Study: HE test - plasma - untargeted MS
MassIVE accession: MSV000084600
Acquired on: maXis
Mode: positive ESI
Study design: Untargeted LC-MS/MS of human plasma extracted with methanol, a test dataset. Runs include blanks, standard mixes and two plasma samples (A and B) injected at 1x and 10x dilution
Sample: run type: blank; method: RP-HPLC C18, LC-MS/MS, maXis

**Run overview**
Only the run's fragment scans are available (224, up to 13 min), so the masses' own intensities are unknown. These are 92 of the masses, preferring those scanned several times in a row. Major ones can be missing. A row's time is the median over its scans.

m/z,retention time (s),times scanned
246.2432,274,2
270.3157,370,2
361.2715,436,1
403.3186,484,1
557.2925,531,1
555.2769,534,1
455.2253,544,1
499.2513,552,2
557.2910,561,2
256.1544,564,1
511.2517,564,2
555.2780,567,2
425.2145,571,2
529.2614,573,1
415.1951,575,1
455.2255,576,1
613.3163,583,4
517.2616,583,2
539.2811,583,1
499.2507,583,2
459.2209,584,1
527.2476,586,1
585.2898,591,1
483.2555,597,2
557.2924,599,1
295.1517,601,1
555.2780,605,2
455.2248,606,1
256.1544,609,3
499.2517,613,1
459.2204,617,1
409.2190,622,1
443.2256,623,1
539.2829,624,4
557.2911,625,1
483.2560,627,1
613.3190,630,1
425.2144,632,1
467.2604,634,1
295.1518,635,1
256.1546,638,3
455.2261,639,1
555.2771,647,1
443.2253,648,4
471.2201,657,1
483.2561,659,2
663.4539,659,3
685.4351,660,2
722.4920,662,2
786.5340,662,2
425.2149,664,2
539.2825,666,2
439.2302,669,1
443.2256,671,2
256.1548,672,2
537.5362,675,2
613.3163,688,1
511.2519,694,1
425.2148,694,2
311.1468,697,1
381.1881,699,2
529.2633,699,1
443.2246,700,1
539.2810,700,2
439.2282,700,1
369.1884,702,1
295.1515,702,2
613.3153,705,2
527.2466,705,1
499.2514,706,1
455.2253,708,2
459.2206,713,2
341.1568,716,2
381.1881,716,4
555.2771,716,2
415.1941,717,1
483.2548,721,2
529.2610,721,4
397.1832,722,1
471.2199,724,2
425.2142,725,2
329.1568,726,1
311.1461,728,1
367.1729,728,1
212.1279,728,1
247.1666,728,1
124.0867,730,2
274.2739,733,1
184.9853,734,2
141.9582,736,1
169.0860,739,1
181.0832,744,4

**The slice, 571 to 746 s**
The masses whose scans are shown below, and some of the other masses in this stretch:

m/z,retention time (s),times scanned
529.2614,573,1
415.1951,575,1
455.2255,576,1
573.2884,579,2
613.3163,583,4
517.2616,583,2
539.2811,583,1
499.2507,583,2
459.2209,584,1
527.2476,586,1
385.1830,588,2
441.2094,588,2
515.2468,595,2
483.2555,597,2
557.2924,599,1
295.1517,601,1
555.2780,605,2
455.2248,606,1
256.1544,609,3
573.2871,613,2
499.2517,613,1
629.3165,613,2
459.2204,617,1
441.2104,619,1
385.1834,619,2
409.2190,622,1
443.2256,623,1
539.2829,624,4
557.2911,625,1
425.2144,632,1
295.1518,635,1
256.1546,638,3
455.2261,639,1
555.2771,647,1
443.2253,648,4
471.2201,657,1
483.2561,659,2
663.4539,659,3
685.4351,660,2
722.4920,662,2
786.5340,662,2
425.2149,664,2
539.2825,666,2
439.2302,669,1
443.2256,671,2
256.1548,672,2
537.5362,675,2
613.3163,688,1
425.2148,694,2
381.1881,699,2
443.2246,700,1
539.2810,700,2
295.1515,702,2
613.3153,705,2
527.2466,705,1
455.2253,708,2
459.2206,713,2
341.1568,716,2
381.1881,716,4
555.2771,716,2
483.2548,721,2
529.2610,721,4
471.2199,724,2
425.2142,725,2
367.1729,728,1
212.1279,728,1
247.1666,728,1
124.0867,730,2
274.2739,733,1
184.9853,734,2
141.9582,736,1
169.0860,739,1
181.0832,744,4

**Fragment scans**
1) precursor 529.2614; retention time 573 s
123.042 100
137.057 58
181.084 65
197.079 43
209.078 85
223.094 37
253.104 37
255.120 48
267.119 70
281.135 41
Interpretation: No formula scored well. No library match.

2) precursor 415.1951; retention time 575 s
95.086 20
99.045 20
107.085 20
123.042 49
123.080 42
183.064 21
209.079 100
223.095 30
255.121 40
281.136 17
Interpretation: Low-mass fragments fit 107.085 C8H11+, 95.086 C7H11+. No formula scored well. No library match.

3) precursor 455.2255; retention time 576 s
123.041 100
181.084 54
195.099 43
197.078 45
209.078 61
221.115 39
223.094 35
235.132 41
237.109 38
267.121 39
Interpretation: C21H36NaO9+; most likely C21H36O9 as [M+Na]+. No structure assigned. A better scan would help confirm this.
Annotated peaks:
221.115: C11H18NaO3+

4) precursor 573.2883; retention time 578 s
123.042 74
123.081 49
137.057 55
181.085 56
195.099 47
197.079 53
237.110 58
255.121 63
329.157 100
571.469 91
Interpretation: No formula scored well. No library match.

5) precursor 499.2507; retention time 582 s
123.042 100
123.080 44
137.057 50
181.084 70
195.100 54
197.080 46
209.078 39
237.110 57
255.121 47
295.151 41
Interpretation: Ion formula probably C23H40NaO10+. A better scan would help confirm this.

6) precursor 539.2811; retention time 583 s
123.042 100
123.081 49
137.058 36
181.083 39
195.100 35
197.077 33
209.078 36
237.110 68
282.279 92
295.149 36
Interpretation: No formula scored well. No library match.

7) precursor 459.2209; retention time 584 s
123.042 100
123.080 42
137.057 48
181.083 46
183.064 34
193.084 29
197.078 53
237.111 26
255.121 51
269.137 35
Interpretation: No formula scored well. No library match.

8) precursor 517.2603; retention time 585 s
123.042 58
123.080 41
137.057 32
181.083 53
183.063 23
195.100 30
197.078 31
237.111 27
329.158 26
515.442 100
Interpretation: No formula scored well. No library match.

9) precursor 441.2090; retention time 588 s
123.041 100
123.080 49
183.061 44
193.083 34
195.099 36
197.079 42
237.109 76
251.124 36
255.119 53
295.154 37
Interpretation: No formula scored well. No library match.

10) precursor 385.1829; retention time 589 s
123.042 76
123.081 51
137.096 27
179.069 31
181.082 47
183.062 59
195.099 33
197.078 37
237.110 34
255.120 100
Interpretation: No formula scored well. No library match.

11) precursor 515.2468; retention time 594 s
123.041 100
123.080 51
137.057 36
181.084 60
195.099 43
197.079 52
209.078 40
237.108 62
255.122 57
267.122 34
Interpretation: Ion formula probably C21H35N6O9+. The call may need more than this one scan.

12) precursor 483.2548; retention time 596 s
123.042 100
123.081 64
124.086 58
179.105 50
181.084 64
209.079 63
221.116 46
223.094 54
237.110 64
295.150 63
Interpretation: No formula scored well. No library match.

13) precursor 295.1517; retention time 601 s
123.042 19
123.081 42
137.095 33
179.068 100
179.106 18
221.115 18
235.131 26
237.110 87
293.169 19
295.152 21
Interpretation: Ion formula probably C12H19N6O3+. The call may need more than this one scan.
Candidates for C12H18N6O3 [M+H]+, with the chance of each:
Puromycin aminonucleoside, CN(C)c1ncnc2c1ncn2C1OC(CO)C(N)C1O (0.52)
CN(C)c1ncnc2c1ncn2C1OC(CO)C(O)C1N (0.03)
none of these (0.45)
Annotated peaks:
221.115: C9H13N6O+ loss of C3H6O2

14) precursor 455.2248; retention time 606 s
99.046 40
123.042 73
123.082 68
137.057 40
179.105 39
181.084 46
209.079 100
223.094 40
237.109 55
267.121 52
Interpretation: Ion formula probably C21H36NaO9+. A better scan would help confirm this.

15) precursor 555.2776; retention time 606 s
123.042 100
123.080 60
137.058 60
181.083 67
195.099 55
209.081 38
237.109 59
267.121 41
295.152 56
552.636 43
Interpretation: No formula scored well. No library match.

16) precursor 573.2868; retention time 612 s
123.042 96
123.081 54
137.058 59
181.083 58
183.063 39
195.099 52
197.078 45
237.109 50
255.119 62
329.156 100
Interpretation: No formula scored well. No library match.

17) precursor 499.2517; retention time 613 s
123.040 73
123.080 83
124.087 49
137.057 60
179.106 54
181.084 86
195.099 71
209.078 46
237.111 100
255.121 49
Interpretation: Ion formula probably C23H40NaO10+.

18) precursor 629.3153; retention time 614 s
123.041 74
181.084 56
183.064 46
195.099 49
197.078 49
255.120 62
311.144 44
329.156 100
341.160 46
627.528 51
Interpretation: No formula scored well. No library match.

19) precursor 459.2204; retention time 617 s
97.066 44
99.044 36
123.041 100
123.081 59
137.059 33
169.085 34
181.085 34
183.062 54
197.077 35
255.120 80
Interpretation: Low-mass fragments fit 99.044 C5H7O2+. No formula scored well. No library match.

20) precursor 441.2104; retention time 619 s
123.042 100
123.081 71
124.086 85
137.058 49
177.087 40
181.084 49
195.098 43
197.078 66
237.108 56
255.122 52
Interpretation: No formula scored well. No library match.

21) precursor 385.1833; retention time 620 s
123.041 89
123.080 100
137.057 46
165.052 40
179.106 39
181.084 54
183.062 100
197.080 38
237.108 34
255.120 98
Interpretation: No formula scored well. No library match.

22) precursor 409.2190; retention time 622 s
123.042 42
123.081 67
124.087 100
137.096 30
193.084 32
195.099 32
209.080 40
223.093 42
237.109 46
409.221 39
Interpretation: No formula scored well. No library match.

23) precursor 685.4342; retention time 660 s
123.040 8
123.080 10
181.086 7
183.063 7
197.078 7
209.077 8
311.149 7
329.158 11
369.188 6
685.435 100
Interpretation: The ion is C42H63NaO4P+. This ion alone may not settle the call.

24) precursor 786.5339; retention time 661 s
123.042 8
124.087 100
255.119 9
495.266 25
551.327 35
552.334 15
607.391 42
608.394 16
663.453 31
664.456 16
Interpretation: No formula scored well. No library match.

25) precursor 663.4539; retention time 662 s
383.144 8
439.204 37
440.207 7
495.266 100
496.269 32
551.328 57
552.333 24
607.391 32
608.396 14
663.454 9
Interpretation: Neutral formula C42H63O4P ([M+H]+); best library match Tris(2,4-di-tert-butylphenyl)phosphate, SMILES CC(C)(C)c1ccc(OP(=O)(Oc2ccc(C(C)(C)C)cc2C(C)(C)C)Oc2ccc(C(C)(C)C)cc2C(C)(C)C)c(C(C)(C)C)c1.
Annotated peaks:
439.204: C26H32O4P+
495.266: C30H40O4P+
551.328: C34H48O4P+
607.391: C38H56O4P+ loss of C4H8
663.454: C42H64O4P+ precursor

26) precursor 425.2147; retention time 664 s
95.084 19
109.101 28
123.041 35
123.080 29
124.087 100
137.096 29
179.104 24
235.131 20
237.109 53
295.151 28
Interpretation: Ion formula probably C20H34NaO8+. The call may need more than this one scan.
Annotated peaks:
109.101: C8H13+

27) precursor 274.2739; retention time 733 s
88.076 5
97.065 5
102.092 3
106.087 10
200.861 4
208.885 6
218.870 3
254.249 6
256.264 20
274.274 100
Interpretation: The ion is C16H36NO2+.

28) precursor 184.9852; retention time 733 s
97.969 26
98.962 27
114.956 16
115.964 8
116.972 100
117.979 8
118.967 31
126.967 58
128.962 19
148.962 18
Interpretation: Likely inorganic or metal-containing ion.

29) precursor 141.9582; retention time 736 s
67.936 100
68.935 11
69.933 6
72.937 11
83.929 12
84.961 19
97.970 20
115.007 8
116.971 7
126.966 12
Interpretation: Likely inorganic or metal-containing ion.

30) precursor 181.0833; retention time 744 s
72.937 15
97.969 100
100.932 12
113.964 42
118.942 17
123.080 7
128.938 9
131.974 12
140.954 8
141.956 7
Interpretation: Likely inorganic or metal-containing ion.

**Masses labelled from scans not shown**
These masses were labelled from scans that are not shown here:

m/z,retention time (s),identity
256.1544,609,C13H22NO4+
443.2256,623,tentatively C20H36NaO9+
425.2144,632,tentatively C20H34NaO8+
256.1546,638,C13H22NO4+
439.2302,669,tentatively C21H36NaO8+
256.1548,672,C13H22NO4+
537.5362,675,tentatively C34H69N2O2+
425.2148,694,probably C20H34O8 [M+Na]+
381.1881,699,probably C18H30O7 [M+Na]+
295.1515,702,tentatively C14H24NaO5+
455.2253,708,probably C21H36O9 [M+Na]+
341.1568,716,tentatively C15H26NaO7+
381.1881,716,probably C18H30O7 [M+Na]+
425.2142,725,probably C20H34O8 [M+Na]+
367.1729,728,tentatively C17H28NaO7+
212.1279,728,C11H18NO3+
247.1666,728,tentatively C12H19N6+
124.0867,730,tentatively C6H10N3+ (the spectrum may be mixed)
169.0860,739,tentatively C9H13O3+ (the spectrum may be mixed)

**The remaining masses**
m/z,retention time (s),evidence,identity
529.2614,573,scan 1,not assigned
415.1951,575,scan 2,not assigned
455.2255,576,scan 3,probably C21H36O9 [M+Na]+
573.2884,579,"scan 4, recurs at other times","not assigned (perhaps background, or a peak's tail)"
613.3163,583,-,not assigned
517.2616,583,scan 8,not assigned
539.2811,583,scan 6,not assigned
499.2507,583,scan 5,tentatively C23H40NaO10+
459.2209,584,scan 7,not assigned
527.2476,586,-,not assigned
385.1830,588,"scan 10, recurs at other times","not assigned (perhaps background, or a peak's tail)"
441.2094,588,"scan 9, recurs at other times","not assigned (perhaps background, or a peak's tail)"
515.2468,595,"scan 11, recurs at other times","tentatively C21H35N6O9+ (perhaps background, or a peak's tail)"
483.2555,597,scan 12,not assigned
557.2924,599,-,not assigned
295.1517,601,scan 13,tentatively C12H19N6O3+
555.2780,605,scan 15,not assigned
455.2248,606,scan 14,tentatively C21H36NaO9+
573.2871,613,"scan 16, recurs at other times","not assigned (perhaps background, or a peak's tail)"
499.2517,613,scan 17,tentatively C23H40NaO10+
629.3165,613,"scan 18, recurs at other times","not assigned (perhaps background, or a peak's tail)"
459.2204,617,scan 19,not assigned
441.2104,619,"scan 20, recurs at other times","not assigned (perhaps background, or a peak's tail)"
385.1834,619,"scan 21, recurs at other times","not assigned (perhaps background, or a peak's tail)"
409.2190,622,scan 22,not assigned
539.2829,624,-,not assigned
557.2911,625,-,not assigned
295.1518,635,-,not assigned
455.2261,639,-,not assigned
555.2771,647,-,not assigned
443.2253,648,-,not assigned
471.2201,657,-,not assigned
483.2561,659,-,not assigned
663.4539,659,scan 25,"putatively Tris(2,4-di-tert-butylphenyl)phosphate, C42H63O4P [M+H]+, usually a lab contaminant"
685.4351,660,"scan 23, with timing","probably [M+Na]+ of the molecule that gives 663.4539 (putatively Tris(2,4-di-tert-butylphenyl)phosphate), usually a lab contaminant"
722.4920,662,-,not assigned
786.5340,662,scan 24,not assigned
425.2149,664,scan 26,tentatively C20H34NaO8+
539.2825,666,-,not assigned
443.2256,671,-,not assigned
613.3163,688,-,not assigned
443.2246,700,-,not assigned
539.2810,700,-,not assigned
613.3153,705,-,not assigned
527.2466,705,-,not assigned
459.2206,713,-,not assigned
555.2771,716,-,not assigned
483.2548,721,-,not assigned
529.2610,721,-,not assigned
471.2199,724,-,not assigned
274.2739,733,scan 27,probably C16H36NO2+
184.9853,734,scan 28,probably an inorganic or metal-containing ion
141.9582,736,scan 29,probably an inorganic or metal-containing ion
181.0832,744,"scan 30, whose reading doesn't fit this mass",not assigned

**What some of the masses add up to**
- At 659 s, 2 masses probably come from one molecule, putatively Tris(2,4-di-tert-butylphenyl)phosphate (C42H63O4P), usually a lab contaminant: 663.4539 [M+H]+ and 685.4351 [M+Na]+.